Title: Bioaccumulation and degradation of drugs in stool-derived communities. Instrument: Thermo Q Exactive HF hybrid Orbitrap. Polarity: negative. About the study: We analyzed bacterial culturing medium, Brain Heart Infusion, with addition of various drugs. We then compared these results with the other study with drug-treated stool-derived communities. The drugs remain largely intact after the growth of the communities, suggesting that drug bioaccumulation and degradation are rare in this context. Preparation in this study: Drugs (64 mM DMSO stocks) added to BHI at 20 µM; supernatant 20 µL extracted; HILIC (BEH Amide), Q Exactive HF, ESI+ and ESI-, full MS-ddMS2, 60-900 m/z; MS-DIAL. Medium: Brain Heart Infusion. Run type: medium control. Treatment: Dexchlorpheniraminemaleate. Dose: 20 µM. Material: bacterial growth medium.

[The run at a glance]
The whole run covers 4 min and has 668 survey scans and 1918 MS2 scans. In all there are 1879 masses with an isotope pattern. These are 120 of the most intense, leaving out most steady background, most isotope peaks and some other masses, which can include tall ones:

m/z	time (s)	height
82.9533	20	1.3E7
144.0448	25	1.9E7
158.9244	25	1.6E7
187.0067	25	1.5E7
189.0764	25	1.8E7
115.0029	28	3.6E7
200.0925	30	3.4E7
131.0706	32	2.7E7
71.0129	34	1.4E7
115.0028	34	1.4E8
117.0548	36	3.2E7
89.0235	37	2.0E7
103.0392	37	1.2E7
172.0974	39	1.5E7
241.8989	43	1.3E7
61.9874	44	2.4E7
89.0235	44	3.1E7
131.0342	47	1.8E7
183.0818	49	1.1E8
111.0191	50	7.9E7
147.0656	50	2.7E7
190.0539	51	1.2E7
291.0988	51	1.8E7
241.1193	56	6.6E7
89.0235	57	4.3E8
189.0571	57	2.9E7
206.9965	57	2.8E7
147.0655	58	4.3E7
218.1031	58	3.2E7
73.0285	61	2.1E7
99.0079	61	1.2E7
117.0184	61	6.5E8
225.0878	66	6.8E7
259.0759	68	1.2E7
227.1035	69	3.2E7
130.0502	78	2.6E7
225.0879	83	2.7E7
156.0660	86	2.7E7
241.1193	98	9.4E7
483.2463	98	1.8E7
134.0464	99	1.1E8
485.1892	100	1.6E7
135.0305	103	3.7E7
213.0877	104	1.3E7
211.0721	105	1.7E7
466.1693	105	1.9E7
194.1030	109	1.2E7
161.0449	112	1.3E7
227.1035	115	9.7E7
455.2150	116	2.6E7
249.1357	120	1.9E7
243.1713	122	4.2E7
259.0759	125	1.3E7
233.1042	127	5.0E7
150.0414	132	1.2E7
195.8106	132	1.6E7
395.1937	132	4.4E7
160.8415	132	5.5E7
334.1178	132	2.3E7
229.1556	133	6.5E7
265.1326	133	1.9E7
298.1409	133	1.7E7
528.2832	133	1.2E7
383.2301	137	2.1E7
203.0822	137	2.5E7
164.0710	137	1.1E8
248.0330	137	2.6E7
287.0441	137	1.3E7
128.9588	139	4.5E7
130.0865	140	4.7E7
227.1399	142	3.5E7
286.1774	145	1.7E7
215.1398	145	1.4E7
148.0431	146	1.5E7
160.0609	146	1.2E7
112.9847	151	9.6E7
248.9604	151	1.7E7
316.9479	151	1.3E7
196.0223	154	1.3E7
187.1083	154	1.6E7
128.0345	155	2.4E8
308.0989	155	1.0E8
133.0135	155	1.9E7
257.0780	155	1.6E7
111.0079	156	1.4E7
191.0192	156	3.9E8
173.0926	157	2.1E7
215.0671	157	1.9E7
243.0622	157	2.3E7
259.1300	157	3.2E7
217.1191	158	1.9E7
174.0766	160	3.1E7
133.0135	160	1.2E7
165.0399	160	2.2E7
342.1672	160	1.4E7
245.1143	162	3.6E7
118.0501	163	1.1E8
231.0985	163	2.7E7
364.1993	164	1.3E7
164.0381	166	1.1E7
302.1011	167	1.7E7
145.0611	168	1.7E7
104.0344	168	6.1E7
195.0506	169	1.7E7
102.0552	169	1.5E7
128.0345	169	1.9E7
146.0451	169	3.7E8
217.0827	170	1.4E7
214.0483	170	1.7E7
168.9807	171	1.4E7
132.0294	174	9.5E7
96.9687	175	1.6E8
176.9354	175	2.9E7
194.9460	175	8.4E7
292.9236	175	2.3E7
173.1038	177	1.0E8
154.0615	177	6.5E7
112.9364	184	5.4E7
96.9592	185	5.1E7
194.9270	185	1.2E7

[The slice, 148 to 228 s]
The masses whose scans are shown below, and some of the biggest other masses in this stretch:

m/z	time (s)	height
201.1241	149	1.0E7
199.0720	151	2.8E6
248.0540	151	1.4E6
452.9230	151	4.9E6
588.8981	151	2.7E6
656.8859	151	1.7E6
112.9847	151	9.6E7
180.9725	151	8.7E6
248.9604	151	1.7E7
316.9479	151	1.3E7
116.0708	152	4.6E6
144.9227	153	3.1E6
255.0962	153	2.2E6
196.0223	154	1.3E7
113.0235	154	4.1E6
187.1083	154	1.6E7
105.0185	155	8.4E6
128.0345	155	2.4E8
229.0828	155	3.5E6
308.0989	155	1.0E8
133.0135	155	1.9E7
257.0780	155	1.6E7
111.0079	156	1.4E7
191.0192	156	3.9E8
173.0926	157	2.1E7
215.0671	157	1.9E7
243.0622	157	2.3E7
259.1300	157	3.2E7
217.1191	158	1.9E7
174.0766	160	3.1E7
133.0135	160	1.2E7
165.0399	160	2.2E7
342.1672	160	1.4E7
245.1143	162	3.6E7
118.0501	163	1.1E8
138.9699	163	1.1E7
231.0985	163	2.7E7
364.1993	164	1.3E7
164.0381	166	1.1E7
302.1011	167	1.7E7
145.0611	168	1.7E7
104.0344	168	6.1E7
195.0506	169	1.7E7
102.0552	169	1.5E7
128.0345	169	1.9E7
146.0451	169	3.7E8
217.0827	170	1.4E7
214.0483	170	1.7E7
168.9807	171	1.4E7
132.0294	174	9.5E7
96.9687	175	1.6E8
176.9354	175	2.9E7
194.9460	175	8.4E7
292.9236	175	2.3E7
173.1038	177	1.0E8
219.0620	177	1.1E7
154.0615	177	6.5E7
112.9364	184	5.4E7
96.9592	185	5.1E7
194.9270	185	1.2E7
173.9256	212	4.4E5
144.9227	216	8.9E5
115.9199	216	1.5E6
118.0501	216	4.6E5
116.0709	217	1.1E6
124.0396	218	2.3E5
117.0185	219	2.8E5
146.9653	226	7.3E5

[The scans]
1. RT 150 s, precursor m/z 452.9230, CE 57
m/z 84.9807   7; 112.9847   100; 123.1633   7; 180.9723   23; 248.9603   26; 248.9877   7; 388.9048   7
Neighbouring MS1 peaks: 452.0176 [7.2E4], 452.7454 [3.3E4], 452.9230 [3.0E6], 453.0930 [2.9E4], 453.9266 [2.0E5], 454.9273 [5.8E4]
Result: Reads as inorganic or metal-containing ion.

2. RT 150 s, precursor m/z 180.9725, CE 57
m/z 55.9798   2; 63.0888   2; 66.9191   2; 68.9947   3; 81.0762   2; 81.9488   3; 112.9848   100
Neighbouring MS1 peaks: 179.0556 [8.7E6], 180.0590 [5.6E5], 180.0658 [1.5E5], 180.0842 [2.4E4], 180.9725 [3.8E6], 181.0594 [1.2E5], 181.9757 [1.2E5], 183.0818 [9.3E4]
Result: Tentatively Trifluoroacetic acid, O=C(O)C(F)(F)F (C2HF3O2, [M-H+HCOONa]-). Class: Carboxylic acids and derivatives. Another ion of the same compound would help confirm this.
Peaks:
  112.9848 C2F3O2- loss of CHNaO2

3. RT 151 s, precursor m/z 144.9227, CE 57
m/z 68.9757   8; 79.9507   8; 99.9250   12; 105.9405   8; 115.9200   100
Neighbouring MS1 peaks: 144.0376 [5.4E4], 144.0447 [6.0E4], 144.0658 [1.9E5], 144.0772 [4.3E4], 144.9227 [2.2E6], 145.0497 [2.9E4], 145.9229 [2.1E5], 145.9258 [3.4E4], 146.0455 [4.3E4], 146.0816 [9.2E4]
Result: Likely iron adduct ion: FeC2HO4-. A better scan would help confirm this.

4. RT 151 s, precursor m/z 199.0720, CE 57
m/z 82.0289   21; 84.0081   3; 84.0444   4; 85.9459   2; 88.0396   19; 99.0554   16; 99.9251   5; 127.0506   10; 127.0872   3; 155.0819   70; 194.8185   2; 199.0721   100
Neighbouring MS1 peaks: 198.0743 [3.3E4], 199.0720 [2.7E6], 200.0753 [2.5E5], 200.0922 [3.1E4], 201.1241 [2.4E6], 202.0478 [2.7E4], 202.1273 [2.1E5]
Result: Likely 2-[[(2S)-5-oxopyrrolidine-2-carbonyl]amino]propanoic acid, CC(NC(=O)C1CCC(=O)N1)C(=O)O or a close isomer (C8H12N2O4, [M-H]-).
Peaks:
  199.0721 C8H11N2O4- (precursor)
  155.0819 C7H11N2O2- loss of CO2
  127.0506 C5H7N2O2- loss of C3H4O2
  99.0554 C4H7N2O-
  88.0396 C3H6NO2-
  84.0444 C4H6NO-
  84.0081 C3H2NO2-
  82.0289 C4H4NO-

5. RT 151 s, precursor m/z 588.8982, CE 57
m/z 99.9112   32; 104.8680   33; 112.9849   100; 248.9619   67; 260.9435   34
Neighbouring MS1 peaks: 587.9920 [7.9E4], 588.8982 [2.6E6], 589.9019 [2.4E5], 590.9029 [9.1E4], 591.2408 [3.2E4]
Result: Reads as inorganic or metal-containing ion.

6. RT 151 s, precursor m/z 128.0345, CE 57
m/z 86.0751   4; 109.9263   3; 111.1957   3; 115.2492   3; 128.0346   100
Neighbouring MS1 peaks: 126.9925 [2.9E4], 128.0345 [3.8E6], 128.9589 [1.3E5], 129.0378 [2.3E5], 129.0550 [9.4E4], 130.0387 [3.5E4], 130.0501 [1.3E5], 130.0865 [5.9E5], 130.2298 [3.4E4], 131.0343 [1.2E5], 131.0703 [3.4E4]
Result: The ion is C5H6NO3-. May be an in-source fragment.

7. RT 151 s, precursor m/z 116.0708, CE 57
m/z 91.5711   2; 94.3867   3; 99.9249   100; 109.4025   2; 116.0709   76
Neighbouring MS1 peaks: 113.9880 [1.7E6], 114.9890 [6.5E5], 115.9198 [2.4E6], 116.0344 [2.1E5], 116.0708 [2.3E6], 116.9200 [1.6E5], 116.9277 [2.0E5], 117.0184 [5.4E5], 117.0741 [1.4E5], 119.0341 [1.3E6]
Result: Tentative composition C5H10NO2-. A better scan would help confirm this. The spectrum may be mixed.

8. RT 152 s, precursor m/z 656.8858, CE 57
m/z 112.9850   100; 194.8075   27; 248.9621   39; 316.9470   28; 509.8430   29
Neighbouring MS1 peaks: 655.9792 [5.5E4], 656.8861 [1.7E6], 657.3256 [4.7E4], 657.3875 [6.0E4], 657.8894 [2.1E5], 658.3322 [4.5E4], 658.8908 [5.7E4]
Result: Reads as inorganic or metal-containing ion.

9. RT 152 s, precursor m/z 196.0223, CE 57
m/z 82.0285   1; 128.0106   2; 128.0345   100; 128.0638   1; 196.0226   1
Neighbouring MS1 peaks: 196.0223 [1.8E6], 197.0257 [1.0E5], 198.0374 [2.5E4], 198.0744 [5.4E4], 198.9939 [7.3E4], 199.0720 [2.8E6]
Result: Ion C6H7NNaO5-, likely [M-H+HCOONa]- of C5H7NO3; structure open. Another ion of the same compound would help confirm this.
Peaks:
  196.0226 C6H7NNaO5- (precursor)
  128.0345 C5H6NO3- loss of CHNaO2

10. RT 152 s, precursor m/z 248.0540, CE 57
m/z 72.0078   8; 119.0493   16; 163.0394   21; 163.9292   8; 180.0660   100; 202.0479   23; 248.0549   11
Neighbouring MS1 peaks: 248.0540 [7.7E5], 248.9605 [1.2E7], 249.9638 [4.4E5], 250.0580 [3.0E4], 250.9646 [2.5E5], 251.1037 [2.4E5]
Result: Tentative composition C10H11NNaO5-. Another ion of the same compound would help confirm this.
Peaks:
  248.0549 C10H11NNaO5- (precursor)
  202.0479 C9H9NNaO3- loss of CH2O2
  180.0660 C9H10NO3- loss of CHNaO2
  163.0394 C9H7O3- loss of CH4NNaO2
  119.0493 C8H7O-
  72.0078 C2H2NO2-

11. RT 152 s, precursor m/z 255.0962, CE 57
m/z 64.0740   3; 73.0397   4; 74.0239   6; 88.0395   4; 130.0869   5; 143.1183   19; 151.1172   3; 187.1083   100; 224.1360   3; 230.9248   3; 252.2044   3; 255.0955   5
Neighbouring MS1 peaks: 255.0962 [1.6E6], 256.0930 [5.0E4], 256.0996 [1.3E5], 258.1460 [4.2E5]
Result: Ion C9H16N2NaO5-, likely [M-H+HCOONa]- of C8H16N2O3; structure open. Another ion of the same compound would help confirm this.
Peaks:
  255.0955 C9H16N2NaO5- (precursor)
  187.1083 C8H15N2O3- loss of CHNaO2
  143.1183 C7H15N2O-
  130.0869 C6H12NO2-
  88.0395 C3H6NO2-
  74.0239 C2H4NO2-
  73.0397 C2H5N2O-

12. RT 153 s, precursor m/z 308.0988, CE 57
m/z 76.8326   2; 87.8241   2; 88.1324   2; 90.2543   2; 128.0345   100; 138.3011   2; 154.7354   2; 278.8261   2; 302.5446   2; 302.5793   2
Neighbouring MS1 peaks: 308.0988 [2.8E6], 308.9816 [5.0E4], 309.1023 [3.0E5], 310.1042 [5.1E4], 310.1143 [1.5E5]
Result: Tentative composition C11H18NO9-. A better scan would help confirm this.
Ranked candidates for C11H19NO9 [M-H]-:
  29% NC(CCC(=O)OC1OC(CO)C(O)C(O)C1O)C(=O)O
  71% other
Peaks:
  128.0345 C5H6NO3-

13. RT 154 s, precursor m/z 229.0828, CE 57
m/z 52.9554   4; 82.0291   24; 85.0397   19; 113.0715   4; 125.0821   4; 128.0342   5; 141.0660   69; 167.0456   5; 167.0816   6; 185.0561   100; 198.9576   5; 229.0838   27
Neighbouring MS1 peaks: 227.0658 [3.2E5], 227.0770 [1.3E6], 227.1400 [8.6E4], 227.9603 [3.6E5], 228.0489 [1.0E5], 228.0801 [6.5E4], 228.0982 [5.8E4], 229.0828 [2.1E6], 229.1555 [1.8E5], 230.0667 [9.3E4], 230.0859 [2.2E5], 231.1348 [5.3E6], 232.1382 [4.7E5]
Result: Likely CC(O)C(NC(=O)C1CCC(=O)N1)C(=O)O or a close isomer (C9H14N2O5, [M-H]-).
Peaks:
  229.0838 C9H13N2O5- (precursor)
  185.0561 C7H9N2O4- loss of C2H4O
  167.0816 C8H11N2O2- loss of CH2O3
  167.0456 C7H7N2O3- loss of C2H6O2
  141.0660 C6H9N2O2- loss of C3H4O3
  128.0342 C5H6NO3-
  113.0715 C5H9N2O-
  85.0397 C3H5N2O-
  82.0291 C4H4NO-

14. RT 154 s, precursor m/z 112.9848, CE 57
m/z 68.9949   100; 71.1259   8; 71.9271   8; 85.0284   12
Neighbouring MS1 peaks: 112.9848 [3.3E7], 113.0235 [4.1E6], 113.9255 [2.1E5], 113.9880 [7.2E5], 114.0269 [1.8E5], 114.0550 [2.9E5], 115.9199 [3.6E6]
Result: Elutes with scan 2, and the two masses fit one molecule, C2HF3O2, as [M-H+HCOONa]- there and [M-H]- here. Tentatively Trifluoroacetic acid, O=C(O)C(F)(F)F (C2HF3O2, [M-H]-).
Ranked candidates for C2HF3O2 [M-H]-:
  68% Trifluoroacetic acid, O=C(O)C(F)(F)F
  32% other
Peaks:
  68.9949 CF3- loss of CO2

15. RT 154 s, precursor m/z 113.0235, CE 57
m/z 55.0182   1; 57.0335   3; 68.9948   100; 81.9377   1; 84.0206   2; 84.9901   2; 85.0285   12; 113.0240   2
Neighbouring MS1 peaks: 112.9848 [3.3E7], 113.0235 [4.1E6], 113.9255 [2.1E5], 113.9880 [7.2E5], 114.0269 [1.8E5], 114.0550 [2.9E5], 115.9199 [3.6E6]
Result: The ion is C5H5O3-. May be an in-source fragment. Much of the strong signal is not assigned to this ion. The spectrum may be mixed.

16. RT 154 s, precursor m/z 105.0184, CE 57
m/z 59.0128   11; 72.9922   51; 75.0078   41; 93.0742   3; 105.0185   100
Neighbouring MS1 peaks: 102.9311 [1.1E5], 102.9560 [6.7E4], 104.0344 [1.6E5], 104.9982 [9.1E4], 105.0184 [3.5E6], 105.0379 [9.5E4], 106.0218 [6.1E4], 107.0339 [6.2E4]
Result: Tentative composition C3H5O4-.
Peaks:
  105.0185 C3H5O4- (precursor)
  75.0078 C2H3O3- loss of CH2O
  72.9922 C2HO3- loss of CH4O
  59.0128 C2H3O2- loss of CH2O2

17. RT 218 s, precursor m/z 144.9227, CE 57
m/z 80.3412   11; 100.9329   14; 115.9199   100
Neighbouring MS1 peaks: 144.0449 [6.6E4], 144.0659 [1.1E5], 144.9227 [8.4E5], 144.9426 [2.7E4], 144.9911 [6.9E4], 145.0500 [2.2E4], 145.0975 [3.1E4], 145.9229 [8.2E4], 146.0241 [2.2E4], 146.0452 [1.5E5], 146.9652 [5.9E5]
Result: Reads as inorganic or metal-containing ion.

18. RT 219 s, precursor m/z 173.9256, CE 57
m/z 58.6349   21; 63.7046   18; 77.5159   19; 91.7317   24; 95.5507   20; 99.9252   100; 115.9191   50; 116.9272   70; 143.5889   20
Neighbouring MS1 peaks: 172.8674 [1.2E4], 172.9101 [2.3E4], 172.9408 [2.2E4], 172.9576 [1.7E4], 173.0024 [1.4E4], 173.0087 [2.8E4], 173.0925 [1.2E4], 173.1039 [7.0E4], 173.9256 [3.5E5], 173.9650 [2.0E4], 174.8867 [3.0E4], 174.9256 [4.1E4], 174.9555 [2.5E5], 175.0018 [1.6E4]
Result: Reads as metal adduct ion.

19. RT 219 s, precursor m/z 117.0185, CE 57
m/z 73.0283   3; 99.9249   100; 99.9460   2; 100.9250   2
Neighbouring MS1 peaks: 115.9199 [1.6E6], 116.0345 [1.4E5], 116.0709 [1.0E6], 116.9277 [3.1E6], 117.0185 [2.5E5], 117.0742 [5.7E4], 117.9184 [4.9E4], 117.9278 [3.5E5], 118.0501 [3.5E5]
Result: The ion is C4H5O4-. The spectrum may be mixed.

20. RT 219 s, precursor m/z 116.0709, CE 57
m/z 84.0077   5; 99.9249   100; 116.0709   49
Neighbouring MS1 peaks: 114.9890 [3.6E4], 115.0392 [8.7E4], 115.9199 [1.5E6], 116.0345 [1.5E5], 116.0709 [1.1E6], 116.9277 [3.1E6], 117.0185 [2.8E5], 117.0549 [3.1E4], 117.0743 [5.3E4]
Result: The ion is C5H10NO2-. A better scan would help confirm this. The spectrum may be mixed.

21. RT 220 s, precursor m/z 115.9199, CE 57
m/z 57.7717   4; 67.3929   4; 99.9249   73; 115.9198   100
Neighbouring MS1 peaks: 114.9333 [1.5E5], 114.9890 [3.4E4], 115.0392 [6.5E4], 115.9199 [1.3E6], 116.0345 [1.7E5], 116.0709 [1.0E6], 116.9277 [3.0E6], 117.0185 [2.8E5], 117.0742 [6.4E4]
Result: Reads as inorganic or metal-containing ion. A better scan would help confirm this. The spectrum may be mixed.

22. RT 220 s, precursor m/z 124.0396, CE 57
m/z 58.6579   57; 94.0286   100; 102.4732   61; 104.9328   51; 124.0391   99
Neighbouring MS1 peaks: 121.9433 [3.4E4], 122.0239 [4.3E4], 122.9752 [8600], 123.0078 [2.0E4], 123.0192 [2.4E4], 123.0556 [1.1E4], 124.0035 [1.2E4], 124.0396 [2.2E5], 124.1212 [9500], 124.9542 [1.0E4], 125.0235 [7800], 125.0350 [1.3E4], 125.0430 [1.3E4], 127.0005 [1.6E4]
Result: The ion is C6H6NO2-. A better scan would help confirm this.

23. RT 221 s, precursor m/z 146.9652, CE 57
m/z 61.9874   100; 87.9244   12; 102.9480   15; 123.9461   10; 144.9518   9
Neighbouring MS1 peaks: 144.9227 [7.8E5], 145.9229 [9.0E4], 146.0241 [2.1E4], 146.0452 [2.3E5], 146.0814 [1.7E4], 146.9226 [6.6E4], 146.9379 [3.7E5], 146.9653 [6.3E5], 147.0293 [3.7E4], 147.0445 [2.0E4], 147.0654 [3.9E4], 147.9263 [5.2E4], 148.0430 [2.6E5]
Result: Reads as inorganic or metal-containing ion. A better scan would help confirm this.

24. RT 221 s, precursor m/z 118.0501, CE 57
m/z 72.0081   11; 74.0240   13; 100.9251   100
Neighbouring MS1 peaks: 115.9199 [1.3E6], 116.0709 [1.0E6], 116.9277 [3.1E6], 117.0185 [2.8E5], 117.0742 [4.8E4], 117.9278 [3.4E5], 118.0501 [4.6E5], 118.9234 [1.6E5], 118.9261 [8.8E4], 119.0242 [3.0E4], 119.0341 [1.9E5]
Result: The ion is C4H8NO3-. The spectrum may be mixed.

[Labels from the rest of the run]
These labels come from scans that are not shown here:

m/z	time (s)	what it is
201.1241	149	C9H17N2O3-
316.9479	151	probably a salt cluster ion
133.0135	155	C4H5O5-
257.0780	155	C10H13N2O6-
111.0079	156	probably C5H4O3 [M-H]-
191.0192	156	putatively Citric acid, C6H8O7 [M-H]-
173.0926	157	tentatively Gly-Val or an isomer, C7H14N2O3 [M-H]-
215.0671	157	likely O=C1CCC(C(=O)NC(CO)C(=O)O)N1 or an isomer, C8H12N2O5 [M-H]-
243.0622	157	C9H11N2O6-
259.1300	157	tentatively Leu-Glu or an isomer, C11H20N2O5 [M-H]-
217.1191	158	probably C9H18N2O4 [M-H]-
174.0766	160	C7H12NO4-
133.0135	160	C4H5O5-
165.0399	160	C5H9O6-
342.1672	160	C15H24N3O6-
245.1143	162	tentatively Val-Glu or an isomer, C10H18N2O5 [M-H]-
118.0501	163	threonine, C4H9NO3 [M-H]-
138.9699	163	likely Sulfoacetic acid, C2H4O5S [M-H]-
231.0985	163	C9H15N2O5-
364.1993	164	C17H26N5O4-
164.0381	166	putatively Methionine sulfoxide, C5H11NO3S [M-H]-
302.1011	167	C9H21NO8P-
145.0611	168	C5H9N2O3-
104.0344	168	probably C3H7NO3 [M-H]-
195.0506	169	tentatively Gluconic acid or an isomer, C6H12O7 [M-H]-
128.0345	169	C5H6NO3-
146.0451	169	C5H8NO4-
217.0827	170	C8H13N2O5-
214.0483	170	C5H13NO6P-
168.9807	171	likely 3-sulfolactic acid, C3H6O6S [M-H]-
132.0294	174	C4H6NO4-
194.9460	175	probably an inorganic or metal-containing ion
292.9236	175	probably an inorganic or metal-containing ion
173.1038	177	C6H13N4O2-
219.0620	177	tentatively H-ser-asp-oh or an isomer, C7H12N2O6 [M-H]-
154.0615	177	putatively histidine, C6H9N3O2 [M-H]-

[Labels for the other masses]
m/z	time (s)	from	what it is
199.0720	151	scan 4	likely 2-[[(2S)-5-oxopyrrolidine-2-carbonyl]amino]propanoic acid or an isomer, C8H12N2O4 [M-H]-
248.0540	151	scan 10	tentatively C10H11NNaO5-
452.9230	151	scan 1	probably an inorganic or metal-containing ion
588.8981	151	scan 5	probably an inorganic or metal-containing ion
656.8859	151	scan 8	probably an inorganic or metal-containing ion
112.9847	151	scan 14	tentatively Trifluoroacetic acid, C2HF3O2 [M-H]-, usually a lab contaminant
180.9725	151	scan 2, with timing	probably [M-H+HCOONa]- of the molecule that gives 112.9847 (tentatively Trifluoroacetic acid), usually a lab contaminant
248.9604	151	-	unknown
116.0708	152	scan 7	tentatively C5H10NO2- (the spectrum may be mixed)
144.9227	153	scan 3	probably an iron adduct ion
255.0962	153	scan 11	probably C8H16N2O3 [M-H+HCOONa]-
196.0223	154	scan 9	probably C5H7NO3 [M-H+HCOONa]-
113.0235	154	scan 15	probably C5H5O3- (the spectrum may be mixed)
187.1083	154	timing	probably [M-H]- of the molecule that gives 255.0962 (C8H16N2O3)
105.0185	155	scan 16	tentatively C3H5O4-
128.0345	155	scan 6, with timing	probably [M-H]- of the molecule that gives 196.0223 (C5H7NO3)
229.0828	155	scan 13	likely CC(O)C(NC(=O)C1CCC(=O)N1)C(=O)O or an isomer, C9H14N2O5 [M-H]-
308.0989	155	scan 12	tentatively C11H18NO9-
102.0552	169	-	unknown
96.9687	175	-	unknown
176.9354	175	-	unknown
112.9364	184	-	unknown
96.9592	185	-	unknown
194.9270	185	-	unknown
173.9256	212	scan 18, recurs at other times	probably a metal adduct ion (perhaps background, or a peak's tail)
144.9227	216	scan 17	probably an inorganic or metal-containing ion
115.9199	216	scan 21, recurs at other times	probably an inorganic or metal-containing ion (perhaps background, or a peak's tail)
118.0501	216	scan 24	probably C4H8NO3- (the spectrum may be mixed)
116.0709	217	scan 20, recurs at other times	probably C5H10NO2- (the spectrum may be mixed) (perhaps background, or a peak's tail)
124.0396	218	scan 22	probably C6H6NO2-
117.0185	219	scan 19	probably C4H5O4- (the spectrum may be mixed)
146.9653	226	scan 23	probably an inorganic or metal-containing ion

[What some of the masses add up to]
- At 151 s, 2 masses probably come from one molecule, tentatively Trifluoroacetic acid (C2HF3O2), usually a lab contaminant: 112.9847 [M-H]- and 180.9725 [M-H+HCOONa]-.
- At 153 s, 2 masses probably come from one molecule, C8H16N2O3: 255.0962 [M-H+HCOONa]- and 187.1083 [M-H]-.
- At 154 s, 2 masses probably come from one molecule, C5H7NO3: 196.0223 [M-H+HCOONa]- and 128.0345 [M-H]-.